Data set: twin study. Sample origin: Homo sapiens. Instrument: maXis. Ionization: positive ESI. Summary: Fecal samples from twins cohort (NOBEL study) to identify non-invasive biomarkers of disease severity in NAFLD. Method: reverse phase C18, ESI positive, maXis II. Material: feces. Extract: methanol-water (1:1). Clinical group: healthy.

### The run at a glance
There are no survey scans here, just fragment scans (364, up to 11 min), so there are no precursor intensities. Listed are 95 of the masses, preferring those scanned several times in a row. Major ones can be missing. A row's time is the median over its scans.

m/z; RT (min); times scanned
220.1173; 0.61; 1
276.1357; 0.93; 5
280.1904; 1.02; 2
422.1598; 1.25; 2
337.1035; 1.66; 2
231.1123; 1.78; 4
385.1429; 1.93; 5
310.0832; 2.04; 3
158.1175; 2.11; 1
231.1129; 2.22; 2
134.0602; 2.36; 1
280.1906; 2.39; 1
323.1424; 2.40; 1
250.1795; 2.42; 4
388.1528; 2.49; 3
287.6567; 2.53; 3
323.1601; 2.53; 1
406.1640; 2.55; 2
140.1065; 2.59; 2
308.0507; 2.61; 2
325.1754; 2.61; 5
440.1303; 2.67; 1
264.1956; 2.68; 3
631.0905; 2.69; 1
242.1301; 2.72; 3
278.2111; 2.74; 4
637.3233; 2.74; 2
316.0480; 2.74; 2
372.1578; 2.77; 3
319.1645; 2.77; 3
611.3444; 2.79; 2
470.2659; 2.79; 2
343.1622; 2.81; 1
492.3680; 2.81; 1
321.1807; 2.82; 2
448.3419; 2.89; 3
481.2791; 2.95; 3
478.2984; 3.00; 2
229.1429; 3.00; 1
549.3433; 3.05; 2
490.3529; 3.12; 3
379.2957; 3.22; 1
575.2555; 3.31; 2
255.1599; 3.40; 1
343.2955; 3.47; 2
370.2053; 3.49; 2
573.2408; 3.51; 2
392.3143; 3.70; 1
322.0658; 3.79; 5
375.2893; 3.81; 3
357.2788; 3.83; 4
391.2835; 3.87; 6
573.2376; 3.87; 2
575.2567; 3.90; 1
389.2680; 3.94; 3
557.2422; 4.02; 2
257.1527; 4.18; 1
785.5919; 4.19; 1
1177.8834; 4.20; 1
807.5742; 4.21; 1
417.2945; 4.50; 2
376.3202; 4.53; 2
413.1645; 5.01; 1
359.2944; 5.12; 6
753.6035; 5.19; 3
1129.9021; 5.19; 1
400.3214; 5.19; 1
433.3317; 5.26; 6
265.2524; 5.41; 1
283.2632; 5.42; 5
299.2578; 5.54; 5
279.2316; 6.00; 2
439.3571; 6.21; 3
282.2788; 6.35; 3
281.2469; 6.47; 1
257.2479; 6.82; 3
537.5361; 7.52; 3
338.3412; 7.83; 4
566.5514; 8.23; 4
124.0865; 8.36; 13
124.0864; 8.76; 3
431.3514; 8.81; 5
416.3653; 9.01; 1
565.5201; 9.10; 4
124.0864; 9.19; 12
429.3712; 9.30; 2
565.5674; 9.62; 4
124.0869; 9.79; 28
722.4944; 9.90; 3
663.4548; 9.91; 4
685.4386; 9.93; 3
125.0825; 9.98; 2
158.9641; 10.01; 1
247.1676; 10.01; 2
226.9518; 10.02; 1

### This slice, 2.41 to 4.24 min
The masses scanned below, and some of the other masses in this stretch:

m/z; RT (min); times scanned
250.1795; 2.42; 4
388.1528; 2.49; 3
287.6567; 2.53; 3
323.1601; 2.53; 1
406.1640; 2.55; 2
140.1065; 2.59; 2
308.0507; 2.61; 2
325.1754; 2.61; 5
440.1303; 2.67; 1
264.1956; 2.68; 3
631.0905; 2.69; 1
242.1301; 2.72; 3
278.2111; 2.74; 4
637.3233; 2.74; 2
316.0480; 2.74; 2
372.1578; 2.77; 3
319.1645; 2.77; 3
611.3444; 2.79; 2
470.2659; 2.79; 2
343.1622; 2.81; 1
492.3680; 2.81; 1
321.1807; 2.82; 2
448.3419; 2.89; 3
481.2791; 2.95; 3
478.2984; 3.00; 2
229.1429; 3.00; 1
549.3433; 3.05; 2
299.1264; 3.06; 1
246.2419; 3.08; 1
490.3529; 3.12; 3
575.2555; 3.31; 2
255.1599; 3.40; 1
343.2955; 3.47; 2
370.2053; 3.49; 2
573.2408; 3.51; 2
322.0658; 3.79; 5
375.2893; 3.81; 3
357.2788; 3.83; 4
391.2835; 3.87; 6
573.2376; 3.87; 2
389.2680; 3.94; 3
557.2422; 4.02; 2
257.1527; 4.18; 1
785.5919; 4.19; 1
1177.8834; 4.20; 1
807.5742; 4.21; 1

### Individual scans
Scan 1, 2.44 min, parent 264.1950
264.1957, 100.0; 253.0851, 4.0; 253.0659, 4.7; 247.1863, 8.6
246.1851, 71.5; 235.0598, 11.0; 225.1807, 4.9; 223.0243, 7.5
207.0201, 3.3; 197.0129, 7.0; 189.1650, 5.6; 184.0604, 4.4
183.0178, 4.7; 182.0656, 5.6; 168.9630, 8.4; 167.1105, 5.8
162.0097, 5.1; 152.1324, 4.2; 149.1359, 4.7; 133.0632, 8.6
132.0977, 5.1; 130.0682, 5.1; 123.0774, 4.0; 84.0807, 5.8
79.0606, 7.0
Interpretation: C16H26NO2+; most likely C16H25NO2 as [M+H]+. No structure assigned.
Fragment ions:
264.1957 = C16H26NO2+ (precursor)
246.1851 = C16H24NO+ (H2O lost)
84.0807 = C5H10N+
Structure candidates for C16H25NO2 [M+H]+, most likely first:
Desvenlafaxine, CN(C)CC(c1ccc(O)cc1)C1(O)CCCCC1 9%
Fawcettimine, CC1CC2CC(=O)C3CCCN4CCCC23C4(O)C1 6%
Lycodoline, CC1CC2CC(=O)C3CCCN4CCCC2(O)C34C1 5%
not listed 80%

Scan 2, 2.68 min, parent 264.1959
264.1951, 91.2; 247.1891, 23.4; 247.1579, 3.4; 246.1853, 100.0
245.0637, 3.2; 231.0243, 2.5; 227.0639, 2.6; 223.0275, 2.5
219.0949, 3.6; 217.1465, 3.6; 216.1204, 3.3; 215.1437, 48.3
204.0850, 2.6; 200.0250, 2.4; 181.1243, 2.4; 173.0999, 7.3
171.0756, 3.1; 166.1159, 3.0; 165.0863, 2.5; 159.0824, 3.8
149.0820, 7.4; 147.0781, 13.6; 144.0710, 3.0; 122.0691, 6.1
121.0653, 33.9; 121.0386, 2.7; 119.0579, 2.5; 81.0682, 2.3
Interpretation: Ion formula probably C16H26NO2+. A better scan would help confirm this.
Fragment ions:
264.1951 = C16H26NO2+ (precursor)
246.1853 = C16H24NO+ (H2O lost)
215.1437 = C15H19O+
121.0653 = C8H9O+

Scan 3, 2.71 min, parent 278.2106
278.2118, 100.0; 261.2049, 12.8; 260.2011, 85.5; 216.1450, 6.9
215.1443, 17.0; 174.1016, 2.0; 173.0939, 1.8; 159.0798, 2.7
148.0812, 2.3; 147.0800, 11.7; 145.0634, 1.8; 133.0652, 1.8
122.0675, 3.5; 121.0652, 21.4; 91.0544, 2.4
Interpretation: C17H28NO2+; most likely C17H27NO2 as [M+H]+. No structure assigned. A better scan would help confirm this.
Fragment ions:
278.2118 = C17H28NO2+ (precursor)
260.2011 = C17H26NO+ (H2O lost)
147.0800 = C10H11O+
121.0652 = C8H9O+
Structure candidates for C17H27NO2 [M+H]+, most likely first:
Venlafaxine, COc1ccc(C(CN(C)C)C2(O)CCCCC2)cc1 25%
COc1cccc(C2(O)CCCCC2CCN(C)C)c1 9%
not listed 66%

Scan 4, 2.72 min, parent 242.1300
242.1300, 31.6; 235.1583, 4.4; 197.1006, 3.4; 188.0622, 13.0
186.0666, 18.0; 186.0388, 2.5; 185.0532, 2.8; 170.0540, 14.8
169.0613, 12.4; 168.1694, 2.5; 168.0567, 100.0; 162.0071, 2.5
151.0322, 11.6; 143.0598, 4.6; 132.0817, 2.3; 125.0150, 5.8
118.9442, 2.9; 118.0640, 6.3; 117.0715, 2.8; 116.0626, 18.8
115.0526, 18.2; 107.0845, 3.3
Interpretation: Best structure, with high confidence: threo-Dihydrobupropion, CC(NC(C)(C)C)C(O)c1cccc(Cl)c1 (C13H20ClNO, [M+H]+).
Fragment ions:
242.1300 = C13H21ClNO+ (precursor)
186.0666 = C9H13ClNO+ (piece *NC(C)C(O)c1cccc(Cl)c1)
168.0567 = C9H11ClN+ (C4H10O lost)
125.0150 = C7H6Cl+ chlorobenzyl
118.0640 = C8H8N+
116.0626 = C9H8+•
Structure candidates for C13H20ClNO [M+H]+, most likely first:
threo-Dihydrobupropion, CC(NC(C)(C)C)C(O)c1cccc(Cl)c1 93%
not listed 7%

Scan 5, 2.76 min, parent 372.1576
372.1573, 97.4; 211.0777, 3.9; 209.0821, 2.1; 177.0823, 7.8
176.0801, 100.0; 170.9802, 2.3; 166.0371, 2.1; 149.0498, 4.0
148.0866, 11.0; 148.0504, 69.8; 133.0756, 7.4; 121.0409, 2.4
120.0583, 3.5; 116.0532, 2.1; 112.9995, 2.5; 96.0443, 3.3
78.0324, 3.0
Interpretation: Formula C19H22ClN5O, ion [M+H]+. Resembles Trazodone (O=c1n(CCCN2CCN(c3cccc(Cl)c3)CC2)nc2ccccn12) but not peak for peak; possibly an isomer.
Fragment ions:
372.1573 = C19H23ClN5O+ (precursor)
176.0801 = C9H10N3O+
148.0866 = C8H10N3+
148.0504 = C7H6N3O+
133.0756 = C8H9N2+
96.0443 = C5H6NO+

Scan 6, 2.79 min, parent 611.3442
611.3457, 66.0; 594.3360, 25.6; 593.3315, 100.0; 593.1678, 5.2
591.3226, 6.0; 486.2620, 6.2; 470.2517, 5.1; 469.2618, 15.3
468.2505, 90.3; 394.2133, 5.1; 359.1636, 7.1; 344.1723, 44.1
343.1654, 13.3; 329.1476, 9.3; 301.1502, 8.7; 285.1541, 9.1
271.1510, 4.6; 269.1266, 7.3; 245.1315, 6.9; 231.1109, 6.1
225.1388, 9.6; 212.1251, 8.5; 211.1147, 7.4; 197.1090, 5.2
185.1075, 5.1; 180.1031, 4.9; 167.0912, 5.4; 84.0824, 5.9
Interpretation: C33H47N4O7+; most likely C33H46N4O7 as [M+H]+. No structure assigned.
Fragment ions:
611.3457 = C33H47N4O7+ (precursor)
593.3315 = C33H45N4O6+ (H2O lost)
486.2620 = C31H36NO4+
470.2517 = C27H36NO6+
469.2618 = C22H37N4O7+
359.1636 = C24H23O3+
343.1654 = C19H23N2O4+
329.1476 = C18H21N2O4+
301.1502 = C12H21N4O5+
285.1541 = C12H21N4O4+
269.1266 = C16H17N2O2+
245.1315 = C19H17+
231.1109 = C13H15N2O2+
225.1388 = C15H17N2+
185.1075 = C12H13N2+

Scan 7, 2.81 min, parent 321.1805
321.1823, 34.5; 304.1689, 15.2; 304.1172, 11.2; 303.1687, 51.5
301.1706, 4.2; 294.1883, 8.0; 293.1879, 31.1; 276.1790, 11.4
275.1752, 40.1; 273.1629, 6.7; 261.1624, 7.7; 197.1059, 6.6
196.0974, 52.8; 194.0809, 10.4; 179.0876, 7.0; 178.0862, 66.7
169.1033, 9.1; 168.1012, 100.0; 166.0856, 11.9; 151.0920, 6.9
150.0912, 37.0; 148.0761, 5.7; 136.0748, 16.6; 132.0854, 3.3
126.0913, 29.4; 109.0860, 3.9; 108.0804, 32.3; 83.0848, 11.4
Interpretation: C17H25N2O4+; most likely C17H24N2O4 as [M+H]+. No structure assigned.
Fragment ions:
321.1823 = C17H25N2O4+ (precursor)
303.1687 = C17H23N2O3+ (H2O lost)
275.1752 = C16H23N2O2+ (CH2O2 lost)
196.0974 = C10H14NO3+
194.0809 = C10H12NO3+
178.0862 = C10H12NO2+
168.1012 = C9H14NO2+
166.0856 = C9H12NO2+
150.0912 = C9H12NO+
148.0761 = C9H10NO+
136.0748 = C8H10NO+
126.0913 = C7H12NO+
108.0804 = C7H10N+
83.0848 = C6H11+

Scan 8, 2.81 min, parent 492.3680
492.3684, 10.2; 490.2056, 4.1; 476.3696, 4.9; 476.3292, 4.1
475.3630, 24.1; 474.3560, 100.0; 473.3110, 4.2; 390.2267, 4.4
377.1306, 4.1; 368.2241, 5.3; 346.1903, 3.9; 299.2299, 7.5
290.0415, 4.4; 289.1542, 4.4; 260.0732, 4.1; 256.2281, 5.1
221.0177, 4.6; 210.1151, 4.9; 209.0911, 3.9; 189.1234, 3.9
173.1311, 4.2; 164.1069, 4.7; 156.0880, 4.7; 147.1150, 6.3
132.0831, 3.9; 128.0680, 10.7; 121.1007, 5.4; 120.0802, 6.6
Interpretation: The ion is C29H50NO5+.
Fragment ions:
492.3684 = C29H50NO5+ (precursor)
475.3630 = C29H49NO4+•
474.3560 = C29H48NO4+ (H2O lost)
173.1311 = C13H17+
164.1069 = C10H14NO+
121.1007 = C9H13+
120.0802 = C8H10N+

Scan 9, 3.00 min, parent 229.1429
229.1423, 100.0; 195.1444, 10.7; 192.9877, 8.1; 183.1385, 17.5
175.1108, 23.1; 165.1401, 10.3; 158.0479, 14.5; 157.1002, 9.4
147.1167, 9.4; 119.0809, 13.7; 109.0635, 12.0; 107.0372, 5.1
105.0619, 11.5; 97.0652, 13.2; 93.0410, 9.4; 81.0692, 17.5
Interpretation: Ion formula probably C12H21O4+.

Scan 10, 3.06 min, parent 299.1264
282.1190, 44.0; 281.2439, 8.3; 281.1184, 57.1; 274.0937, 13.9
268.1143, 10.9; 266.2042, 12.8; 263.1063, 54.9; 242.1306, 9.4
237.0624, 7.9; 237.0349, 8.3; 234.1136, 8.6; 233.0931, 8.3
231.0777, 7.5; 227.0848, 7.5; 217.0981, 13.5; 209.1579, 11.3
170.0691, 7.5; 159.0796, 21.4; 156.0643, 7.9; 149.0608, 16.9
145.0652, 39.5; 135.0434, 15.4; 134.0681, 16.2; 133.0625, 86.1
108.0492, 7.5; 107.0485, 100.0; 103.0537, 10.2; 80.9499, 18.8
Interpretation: Tentatively Enterolactone, O=C1OCC(Cc2cccc(O)c2)C1Cc1cccc(O)c1 (C18H18O4, [M+H]+).

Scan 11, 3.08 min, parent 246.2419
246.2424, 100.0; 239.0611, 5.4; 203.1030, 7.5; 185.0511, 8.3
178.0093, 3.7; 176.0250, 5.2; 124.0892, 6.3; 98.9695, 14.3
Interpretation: Ion formula probably C14H32NO2+. A better scan would help confirm this.

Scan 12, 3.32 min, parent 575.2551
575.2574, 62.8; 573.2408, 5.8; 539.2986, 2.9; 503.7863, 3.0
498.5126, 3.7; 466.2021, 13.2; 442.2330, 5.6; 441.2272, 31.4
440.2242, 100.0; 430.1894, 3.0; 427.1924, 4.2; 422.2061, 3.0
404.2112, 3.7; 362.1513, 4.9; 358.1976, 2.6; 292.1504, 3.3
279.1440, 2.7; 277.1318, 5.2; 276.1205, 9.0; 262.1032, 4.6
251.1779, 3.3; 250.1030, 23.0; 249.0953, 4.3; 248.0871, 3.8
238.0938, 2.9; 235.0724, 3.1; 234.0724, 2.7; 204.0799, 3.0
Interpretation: Likely para-Hydroxyatorvastatin, CC(C)c1c(C(=O)Nc2ccc(O)cc2)c(-c2ccccc2)c(-c2ccc(F)cc2)n1CCC(O)CC(O)CC(=O)O or a close isomer (C33H35FN2O6, [M+H]+).
Fragment ions:
575.2574 = C33H36FN2O6+ (precursor)
362.1513 = C26H20NO+
277.1318 = C18H17N2O+
276.1205 = C15H18NO4+
262.1032 = C18H13FN+
250.1030 = C17H13FN+
Structure candidates for C33H35FN2O6 [M+H]+, most likely first:
para-Hydroxyatorvastatin, CC(C)c1c(C(=O)Nc2ccc(O)cc2)c(-c2ccccc2)c(-c2ccc(F)cc2)n1CCC(O)CC(O)CC(=O)O 45%
ortho-Hydroxyatorvastatin, CC(C)c1c(C(=O)Nc2ccccc2O)c(-c2ccccc2)c(-c2ccc(F)cc2)n1CCC(O)CC(O)CC(=O)O 12%
not listed 43%

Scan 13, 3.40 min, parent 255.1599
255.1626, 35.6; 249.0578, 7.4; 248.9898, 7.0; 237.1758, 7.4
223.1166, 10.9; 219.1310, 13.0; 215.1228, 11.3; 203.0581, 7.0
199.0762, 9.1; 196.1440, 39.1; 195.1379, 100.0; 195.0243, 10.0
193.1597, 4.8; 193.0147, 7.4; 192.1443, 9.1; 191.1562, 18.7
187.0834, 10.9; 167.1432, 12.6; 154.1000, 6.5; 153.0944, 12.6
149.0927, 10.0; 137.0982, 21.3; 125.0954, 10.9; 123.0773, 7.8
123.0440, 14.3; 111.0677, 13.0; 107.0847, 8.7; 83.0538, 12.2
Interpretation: C14H23O4+; most likely C14H22O4 as [M+H]+. No structure assigned. A better scan would help confirm this.
Fragment ions:
195.1379 = C12H19O2+ (C2H4O2 lost)
167.1432 = C11H19O+ (C3H4O3 lost)
125.0954 = C8H13O+
123.0440 = C7H7O2+
107.0847 = C8H11+

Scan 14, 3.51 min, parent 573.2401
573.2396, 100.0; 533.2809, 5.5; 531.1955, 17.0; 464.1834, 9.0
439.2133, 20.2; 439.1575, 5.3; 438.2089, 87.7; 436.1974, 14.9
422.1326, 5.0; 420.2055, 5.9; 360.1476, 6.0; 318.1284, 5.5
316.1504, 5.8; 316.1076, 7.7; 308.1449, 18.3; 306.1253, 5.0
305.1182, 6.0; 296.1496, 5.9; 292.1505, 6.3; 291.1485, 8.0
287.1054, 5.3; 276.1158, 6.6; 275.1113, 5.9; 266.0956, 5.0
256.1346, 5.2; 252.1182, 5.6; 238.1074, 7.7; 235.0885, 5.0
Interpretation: Ion formula probably C33H34FN2O6+. A better scan would help confirm this.
Fragment ions:
573.2396 = C33H34FN2O6+ (precursor)
439.1575 = C31H20FN2+
316.1504 = C22H19FN+
308.1449 = C20H19FNO+
305.1182 = C17H18FO4+
276.1158 = C19H15FN+
256.1346 = C13H19FNO3+
252.1182 = C17H15FN+

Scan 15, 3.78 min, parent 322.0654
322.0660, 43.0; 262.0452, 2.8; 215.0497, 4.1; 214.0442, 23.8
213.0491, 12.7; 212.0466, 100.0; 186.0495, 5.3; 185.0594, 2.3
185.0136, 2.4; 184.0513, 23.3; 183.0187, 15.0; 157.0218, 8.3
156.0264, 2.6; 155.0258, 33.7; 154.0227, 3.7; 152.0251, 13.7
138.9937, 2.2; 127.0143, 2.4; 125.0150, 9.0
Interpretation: C16H16ClNO2S, seen as [M+H]+. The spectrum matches Clopidogrel, Clc1ccccc1C(C(=O)OC)N1CCc2sccc2C1 (MSI level 2).
Fragment ions:
322.0660 = C16H17ClNO2S+ (precursor)
262.0452 = C14H13ClNS+ (piece *C(c1ccccc1Cl)N1CCc2sccc2C1)
214.0442 = C10H13ClNS+
212.0466 = C10H11ClNO2+
185.0594 = C12H9O2+
185.0136 = C12H6Cl+
184.0513 = C9H11ClNO+
155.0258 = C8H8ClO+
152.0251 = C8H7ClN+
125.0150 = C7H6Cl+ chlorobenzyl

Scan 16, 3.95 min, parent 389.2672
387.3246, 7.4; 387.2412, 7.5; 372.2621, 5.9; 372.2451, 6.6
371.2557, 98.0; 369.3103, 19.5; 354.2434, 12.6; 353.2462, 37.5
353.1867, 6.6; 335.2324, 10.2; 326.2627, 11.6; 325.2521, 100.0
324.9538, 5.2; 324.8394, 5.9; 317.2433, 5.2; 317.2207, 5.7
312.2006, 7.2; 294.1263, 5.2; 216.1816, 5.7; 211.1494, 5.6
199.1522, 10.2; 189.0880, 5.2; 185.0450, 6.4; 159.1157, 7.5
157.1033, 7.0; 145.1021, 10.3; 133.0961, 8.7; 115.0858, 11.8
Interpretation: The ion is C24H37O4+.
Fragment ions:
371.2557 = C24H35O3+ (H2O lost)
353.2462 = C24H33O2+ (2 H2O lost)
325.2521 = C23H33O+ (CH2O2 + H2O lost)
159.1157 = C12H15+
Structure candidates for C24H36O4 [M+H]+, most likely first:
3,12-Diketocholanic acid, CC(CCC(=O)O)C1CCC2C3CCC4CC(=O)CCC4(C)C3CC(=O)C12C 14%
not listed 86%

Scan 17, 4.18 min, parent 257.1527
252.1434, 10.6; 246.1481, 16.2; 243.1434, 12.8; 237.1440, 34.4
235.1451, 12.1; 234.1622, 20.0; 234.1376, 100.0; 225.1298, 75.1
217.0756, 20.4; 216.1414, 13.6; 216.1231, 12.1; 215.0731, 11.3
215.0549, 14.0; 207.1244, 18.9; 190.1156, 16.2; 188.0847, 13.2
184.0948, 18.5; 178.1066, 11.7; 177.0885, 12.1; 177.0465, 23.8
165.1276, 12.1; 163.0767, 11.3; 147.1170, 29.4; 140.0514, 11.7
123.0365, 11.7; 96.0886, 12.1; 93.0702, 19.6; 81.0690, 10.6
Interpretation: By mass alone: 165.1276 C11H17O+, 147.1170 C11H15+, 93.0702 C7H9+, 81.0690 C6H9+. No confident formula. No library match.

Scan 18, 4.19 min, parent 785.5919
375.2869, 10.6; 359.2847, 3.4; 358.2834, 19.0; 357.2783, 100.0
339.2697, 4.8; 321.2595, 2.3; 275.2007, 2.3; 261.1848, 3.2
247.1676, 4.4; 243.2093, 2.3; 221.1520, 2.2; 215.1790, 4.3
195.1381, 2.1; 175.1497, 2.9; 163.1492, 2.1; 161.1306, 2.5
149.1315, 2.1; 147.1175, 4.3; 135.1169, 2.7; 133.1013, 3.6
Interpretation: The ion is C48H81O8+.
Fragment ions:
375.2869 = C24H39O3+
357.2783 = C24H37O2+
247.1676 = C16H23O2+
215.1790 = C16H23+

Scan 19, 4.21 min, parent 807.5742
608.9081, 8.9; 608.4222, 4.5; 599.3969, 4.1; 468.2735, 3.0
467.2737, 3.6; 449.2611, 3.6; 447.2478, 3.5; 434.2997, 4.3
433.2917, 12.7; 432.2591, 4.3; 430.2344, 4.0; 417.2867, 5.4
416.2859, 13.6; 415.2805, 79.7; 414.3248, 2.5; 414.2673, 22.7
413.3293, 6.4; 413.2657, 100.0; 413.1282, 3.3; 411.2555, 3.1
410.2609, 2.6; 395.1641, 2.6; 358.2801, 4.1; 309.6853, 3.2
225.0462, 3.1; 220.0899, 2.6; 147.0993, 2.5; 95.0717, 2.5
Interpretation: The ion is C48H80NaO8+. Likely class: Steroids and steroid derivatives.

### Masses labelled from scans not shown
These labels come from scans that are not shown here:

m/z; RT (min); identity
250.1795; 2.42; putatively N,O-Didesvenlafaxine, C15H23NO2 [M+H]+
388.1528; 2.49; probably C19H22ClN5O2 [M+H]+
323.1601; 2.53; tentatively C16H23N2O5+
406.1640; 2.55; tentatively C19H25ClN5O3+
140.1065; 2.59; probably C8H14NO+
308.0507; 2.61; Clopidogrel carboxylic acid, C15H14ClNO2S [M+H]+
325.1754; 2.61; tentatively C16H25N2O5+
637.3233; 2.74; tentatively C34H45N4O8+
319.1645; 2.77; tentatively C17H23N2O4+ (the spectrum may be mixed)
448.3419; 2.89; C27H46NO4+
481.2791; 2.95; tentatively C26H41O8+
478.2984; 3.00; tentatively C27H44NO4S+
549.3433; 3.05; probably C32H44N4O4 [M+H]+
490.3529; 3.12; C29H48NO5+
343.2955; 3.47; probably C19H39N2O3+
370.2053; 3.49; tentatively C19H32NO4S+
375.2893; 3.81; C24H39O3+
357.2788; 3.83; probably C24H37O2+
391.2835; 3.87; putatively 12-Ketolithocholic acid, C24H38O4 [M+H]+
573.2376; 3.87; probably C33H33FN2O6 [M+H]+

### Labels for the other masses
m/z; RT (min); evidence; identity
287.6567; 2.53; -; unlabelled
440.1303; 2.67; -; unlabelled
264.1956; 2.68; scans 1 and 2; probably C16H25NO2 [M+H]+
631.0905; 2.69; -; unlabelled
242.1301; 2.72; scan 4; threo-Dihydrobupropion, C13H20ClNO [M+H]+
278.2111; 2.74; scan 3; probably C17H27NO2 [M+H]+
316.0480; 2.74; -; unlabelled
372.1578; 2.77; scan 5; tentatively Trazodone or an isomer, C19H22ClN5O [M+H]+
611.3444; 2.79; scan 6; probably C33H46N4O7 [M+H]+
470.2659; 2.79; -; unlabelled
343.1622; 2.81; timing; probably [M+Na]+ of the molecule that gives 321.1807 (C17H24N2O4)
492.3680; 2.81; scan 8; C29H50NO5+
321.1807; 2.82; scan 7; probably C17H24N2O4 [M+H]+
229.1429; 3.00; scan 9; tentatively C12H21O4+
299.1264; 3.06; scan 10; tentatively Enterolactone, C18H18O4 [M+H]+
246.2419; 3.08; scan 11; tentatively C14H32NO2+
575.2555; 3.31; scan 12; likely para-Hydroxyatorvastatin or an isomer, C33H35FN2O6 [M+H]+
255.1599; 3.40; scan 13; probably C14H22O4 [M+H]+
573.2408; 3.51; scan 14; tentatively C33H34FN2O6+
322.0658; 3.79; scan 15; putatively Clopidogrel, C16H16ClNO2S [M+H]+
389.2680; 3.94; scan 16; C24H37O4+
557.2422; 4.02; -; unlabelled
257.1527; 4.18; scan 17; unlabelled
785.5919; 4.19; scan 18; C48H81O8+
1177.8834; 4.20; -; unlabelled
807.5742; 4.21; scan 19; C48H80NaO8+

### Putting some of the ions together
- At 2.82 min, 2 masses probably come from one molecule, C17H24N2O4: 321.1807 [M+H]+ and 343.1622 [M+Na]+.